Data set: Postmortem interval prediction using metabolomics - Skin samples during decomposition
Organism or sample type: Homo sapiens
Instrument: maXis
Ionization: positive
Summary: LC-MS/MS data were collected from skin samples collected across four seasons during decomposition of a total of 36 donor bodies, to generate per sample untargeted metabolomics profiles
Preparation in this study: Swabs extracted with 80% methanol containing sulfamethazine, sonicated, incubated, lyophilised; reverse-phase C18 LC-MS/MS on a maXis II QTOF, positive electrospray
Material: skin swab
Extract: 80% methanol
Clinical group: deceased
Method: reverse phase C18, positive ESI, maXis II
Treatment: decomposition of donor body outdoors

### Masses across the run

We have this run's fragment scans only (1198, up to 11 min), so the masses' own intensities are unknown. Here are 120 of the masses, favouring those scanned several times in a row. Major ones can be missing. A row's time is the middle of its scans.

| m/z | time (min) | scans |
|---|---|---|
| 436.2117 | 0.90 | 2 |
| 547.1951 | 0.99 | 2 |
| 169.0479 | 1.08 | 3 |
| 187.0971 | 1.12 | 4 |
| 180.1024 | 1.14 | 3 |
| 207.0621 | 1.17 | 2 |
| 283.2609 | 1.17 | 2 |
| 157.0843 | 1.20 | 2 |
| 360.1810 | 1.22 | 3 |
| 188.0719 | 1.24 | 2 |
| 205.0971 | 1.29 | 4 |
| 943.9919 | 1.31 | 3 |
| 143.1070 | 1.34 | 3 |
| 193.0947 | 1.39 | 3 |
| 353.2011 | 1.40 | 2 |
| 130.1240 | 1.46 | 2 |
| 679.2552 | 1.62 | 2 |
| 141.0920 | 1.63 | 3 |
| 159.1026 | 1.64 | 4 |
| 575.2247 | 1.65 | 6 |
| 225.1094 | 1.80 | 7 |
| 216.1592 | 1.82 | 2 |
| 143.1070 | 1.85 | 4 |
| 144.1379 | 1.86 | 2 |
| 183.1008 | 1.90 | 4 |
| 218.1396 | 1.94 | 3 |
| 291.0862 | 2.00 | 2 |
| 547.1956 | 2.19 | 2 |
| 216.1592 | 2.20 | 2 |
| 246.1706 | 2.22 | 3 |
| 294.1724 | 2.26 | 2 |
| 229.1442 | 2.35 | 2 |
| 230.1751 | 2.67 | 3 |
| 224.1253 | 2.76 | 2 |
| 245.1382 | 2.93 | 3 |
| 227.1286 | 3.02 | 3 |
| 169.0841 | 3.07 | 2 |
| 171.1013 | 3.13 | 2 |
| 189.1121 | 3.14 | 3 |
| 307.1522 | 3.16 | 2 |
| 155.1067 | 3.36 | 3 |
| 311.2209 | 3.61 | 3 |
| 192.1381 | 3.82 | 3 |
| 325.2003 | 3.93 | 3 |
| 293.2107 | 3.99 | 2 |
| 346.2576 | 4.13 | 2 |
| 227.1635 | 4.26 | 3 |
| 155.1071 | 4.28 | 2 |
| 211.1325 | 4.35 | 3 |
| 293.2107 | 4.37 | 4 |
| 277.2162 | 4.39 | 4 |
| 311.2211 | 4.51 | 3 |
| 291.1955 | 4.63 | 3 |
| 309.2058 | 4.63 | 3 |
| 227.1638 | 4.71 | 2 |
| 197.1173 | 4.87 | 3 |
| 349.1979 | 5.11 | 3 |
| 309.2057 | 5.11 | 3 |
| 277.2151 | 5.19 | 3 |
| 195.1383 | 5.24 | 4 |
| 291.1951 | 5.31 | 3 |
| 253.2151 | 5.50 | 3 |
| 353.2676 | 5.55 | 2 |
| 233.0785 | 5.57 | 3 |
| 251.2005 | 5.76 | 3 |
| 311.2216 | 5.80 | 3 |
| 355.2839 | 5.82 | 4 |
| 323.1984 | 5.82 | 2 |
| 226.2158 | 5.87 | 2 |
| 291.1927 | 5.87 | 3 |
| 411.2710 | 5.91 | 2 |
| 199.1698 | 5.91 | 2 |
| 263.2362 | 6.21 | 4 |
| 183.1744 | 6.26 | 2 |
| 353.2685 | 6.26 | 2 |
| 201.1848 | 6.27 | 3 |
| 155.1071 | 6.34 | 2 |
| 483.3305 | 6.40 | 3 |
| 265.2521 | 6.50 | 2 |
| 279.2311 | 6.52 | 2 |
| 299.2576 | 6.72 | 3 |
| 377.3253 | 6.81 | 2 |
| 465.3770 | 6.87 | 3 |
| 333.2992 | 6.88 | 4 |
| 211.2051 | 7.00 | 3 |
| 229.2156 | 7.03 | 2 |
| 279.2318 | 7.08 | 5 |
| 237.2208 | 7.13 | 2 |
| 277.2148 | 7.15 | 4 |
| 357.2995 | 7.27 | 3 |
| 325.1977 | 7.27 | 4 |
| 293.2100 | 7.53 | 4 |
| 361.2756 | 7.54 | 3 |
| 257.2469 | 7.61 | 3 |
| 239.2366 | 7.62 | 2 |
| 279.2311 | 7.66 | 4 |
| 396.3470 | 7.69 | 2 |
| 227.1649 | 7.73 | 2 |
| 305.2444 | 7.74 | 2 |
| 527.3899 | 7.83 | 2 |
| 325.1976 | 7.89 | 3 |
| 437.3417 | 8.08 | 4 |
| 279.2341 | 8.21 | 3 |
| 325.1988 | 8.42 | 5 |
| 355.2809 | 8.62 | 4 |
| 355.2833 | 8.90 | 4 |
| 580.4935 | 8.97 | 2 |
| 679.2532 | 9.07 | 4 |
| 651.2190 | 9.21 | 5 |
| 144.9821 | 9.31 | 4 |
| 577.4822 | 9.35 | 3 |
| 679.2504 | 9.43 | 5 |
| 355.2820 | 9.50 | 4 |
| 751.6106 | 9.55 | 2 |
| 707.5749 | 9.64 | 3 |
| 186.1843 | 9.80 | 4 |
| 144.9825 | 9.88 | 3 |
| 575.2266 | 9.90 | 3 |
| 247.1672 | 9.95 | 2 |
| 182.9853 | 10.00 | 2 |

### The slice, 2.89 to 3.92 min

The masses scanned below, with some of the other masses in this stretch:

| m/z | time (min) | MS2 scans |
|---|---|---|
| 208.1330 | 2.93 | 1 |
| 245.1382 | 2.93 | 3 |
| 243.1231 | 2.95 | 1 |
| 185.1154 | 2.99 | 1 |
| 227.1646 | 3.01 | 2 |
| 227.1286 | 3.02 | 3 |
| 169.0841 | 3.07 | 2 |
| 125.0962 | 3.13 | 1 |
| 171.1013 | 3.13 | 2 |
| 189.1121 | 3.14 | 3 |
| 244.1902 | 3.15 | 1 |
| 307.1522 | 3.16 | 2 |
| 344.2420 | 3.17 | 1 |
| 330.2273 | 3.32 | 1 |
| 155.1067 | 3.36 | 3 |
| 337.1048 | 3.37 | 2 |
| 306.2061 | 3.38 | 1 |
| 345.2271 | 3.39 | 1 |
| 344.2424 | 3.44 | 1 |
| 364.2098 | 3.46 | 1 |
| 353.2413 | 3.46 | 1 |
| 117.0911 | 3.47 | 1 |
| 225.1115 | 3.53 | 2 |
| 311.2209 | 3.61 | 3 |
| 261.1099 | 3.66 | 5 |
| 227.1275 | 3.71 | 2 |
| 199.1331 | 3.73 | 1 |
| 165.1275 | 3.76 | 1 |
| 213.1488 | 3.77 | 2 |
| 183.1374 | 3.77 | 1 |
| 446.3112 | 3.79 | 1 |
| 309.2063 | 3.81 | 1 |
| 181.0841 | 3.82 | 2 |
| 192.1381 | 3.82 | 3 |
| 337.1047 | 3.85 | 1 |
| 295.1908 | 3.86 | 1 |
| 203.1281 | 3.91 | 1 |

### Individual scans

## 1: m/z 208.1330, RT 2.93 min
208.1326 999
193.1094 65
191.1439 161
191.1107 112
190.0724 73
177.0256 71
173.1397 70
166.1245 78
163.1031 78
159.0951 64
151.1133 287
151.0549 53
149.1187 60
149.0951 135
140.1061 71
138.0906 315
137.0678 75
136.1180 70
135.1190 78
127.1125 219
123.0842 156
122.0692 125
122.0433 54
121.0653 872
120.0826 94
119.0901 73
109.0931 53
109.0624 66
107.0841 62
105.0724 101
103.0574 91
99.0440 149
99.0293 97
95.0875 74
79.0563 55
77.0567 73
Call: The ion is C12H18NO2+.

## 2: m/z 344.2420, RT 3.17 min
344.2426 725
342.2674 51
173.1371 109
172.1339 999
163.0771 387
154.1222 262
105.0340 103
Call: Best ion formula, uncertain: C18H34NO5+.

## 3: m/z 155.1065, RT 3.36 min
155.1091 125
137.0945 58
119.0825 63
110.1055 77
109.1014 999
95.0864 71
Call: Ion C9H15O2+, likely [M+H]+ of C9H14O2; structure open.
Ranked candidates for C9H14O2 [M+H]+: 2-nonen-4-olide, CCCCCC1C=CC(=O)O1 (0.43); 2-butan-2-yl-2,3-dihydropyran-6-one, CCC(C)C1CC=CC(=O)O1 (0.05); 2-butyl-3-methyl-2H-furan-5-one, CCCCC1OC(=O)C=C1C (0.03); none of these (0.49)

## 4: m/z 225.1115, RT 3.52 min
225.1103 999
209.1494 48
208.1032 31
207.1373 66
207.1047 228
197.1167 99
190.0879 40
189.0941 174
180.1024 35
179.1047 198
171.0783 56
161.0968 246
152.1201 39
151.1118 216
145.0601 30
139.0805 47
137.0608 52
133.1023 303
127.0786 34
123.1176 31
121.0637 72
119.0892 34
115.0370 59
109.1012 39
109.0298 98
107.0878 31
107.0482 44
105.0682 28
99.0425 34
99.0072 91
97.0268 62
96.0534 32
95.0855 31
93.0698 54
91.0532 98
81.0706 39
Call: The ion is C12H17O4+.
Ranked candidates for C12H16O4 [M+H]+: Senkyunolide-H, CCCC=C1OC(=O)C2=C1CCC(O)C2O (0.13); none of these (0.87)

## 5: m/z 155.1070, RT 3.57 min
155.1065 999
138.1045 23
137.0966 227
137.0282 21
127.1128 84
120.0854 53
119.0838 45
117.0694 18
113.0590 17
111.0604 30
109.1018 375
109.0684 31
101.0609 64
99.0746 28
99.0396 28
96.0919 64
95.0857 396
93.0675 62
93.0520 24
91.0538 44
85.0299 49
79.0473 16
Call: Ion C9H15O2+, likely [M+H]+ of C9H14O2; structure open. Likely class: Lactones.
Ranked candidates for C9H14O2 [M+H]+: Octahydrocoumarin, trans-(-)-, O=C1CCC2CCCCC2O1 (0.33); 5-pent-1-enyloxolan-2-one, CCCC=CC1CCC(=O)O1 (0.18); 5-(3-methylbut-1-enyl)oxolan-2-one, CC(C)C=CC1CCC(=O)O1 (0.05); 5-(2,2-dimethylcyclopropyl)oxolan-2-one, CC1(C)CC1C1CCC(=O)O1 (0.03); none of these (0.41)

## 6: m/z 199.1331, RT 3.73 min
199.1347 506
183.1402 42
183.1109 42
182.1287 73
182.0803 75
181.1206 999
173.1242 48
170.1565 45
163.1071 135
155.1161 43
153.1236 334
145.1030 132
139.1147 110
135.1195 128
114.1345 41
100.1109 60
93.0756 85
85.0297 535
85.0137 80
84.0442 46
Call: The ion is C11H19O3+. A better scan would help confirm this.

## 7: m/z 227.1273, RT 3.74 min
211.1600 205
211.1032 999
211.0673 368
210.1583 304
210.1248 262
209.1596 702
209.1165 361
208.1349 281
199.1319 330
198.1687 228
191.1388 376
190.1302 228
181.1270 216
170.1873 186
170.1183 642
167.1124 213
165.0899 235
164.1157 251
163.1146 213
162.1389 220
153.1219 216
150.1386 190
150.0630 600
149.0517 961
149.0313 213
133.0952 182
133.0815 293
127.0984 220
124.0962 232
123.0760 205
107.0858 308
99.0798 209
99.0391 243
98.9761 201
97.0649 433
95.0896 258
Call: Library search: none. No formula scored well. Neutral losses: H2O to 209.1165, CO to 199.1319.

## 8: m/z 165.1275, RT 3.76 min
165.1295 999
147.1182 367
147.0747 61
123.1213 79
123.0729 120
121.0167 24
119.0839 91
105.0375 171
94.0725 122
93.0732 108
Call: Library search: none. No formula scored well. Neutral losses: H2O to 147.1182.

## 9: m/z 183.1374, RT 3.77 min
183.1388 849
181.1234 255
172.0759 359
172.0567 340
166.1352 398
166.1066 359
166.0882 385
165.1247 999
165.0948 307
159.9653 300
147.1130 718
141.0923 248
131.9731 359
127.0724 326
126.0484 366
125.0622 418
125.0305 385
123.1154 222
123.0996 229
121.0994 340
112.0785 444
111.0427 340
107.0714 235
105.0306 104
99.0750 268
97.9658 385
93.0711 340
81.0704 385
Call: The ion is C11H19O2+.

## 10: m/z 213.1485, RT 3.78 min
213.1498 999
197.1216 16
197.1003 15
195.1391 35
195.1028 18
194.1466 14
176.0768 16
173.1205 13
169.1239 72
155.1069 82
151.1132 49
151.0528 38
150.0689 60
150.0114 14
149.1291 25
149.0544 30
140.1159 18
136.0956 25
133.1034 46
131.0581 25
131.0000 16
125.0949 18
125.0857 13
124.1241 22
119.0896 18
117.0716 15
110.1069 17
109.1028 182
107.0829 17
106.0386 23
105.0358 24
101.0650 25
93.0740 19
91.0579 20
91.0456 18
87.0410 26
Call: Best ion formula, uncertain: C12H21O3+.
Ranked candidates for C12H20O3 [M+H]+: 2-[2-(2-methyl-1,3-dioxolan-2-yl)ethyl]cyclohexan-1-one, CC1(CCC2CCCCC2=O)OCCO1 (0.12); CC1(C)C2CCC3(OCCO3)C1C(O)C2 (0.07); 2-(11-methyl-1,5-dioxaspiro[5.5]undecan-11-yl)acetaldehyde, CC1(CC=O)CCCCC12OCCCO2 (0.07); none of these (0.74)

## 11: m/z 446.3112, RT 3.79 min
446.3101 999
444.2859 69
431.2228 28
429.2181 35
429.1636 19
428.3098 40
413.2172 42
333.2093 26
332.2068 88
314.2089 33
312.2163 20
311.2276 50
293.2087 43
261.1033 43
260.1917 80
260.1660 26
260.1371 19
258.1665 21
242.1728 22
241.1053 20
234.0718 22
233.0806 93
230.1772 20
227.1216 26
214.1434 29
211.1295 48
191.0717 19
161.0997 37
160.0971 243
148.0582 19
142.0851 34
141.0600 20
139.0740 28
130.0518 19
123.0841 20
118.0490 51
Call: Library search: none. No formula scored well. Fragments with one fitting formula: 118.0490 C4H8NO3+.

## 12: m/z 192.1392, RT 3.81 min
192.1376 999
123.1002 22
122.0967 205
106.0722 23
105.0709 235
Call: Ion C12H18NO+, likely [M+H]+ of C12H17NO; structure open.
Ranked candidates for C12H17NO [M+H]+: N-Phenethylisobutyramide, CC(C)C(=O)NCCc1ccccc1 (0.24); C4 0 N-Acyl 2-phenylethylamine, CCCC(=O)NCCc1ccccc1 (0.13); none of these (0.63)

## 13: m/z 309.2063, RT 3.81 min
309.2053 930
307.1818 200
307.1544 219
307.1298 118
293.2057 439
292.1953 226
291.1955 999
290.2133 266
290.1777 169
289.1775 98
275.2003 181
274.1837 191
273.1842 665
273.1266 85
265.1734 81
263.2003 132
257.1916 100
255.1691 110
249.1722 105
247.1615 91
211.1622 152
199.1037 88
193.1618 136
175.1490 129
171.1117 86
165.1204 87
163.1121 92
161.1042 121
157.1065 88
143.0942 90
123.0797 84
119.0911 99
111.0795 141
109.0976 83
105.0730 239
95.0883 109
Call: Best ion formula, uncertain: C18H29O4+.

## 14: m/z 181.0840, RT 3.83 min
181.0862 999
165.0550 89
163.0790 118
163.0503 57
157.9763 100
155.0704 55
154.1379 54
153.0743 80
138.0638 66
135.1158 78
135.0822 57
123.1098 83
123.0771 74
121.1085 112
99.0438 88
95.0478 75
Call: The ion is C10H13O3+. A better scan would help confirm this.

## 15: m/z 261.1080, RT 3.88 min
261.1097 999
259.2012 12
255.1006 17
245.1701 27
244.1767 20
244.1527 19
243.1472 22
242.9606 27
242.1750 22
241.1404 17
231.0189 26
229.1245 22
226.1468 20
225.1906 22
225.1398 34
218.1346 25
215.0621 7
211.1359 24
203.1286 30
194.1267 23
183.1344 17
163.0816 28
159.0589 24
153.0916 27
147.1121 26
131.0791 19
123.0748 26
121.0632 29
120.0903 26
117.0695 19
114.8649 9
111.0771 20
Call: Best ion formula, uncertain: C13H18NaO4+. This ion alone may not settle the call.

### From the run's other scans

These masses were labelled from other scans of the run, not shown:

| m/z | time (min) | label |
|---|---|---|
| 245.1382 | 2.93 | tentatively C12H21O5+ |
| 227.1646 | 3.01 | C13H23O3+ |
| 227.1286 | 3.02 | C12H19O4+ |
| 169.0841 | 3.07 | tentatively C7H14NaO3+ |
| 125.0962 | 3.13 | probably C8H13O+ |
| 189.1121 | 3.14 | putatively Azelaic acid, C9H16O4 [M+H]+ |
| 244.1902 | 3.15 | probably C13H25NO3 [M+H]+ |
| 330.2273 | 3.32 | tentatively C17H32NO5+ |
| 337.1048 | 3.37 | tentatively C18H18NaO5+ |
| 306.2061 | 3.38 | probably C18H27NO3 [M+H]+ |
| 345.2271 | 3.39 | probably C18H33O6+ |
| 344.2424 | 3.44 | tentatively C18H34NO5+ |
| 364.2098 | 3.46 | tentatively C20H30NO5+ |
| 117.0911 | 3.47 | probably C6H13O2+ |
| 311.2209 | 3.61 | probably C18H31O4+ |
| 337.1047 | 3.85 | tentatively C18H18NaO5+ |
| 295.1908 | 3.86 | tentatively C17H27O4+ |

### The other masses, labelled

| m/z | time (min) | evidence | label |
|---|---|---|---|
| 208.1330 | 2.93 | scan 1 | C12H18NO2+ |
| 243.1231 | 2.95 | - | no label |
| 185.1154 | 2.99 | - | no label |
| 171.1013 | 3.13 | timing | probably [M+H-H2O]+ of the molecule that gives 189.1121 (putatively Azelaic acid) |
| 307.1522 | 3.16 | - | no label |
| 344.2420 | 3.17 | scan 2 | tentatively C18H34NO5+ |
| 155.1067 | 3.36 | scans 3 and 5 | probably C9H14O2 [M+H]+ |
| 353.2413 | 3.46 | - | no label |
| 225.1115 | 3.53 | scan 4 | C12H17O4+ |
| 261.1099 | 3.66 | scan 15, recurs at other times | tentatively C13H18NaO4+ (perhaps background, or a peak's tail) |
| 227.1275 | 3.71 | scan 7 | no label |
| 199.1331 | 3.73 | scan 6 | probably C11H19O3+ |
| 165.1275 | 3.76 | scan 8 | no label |
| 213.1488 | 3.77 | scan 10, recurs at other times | tentatively C12H21O3+ (perhaps background, or a peak's tail) |
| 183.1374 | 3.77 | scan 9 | probably C11H19O2+ |
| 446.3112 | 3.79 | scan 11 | no label |
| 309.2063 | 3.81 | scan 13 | tentatively C18H29O4+ |
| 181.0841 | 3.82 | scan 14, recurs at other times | probably C10H13O3+ (perhaps background, or a peak's tail) |
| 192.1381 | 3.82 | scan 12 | probably C12H17NO [M+H]+ |
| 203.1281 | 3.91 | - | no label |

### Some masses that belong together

- At 3.14 min, 2 masses probably come from one molecule, putatively Azelaic acid (C9H16O4): 189.1121 [M+H]+ and 171.1013 [M+H-H2O]+.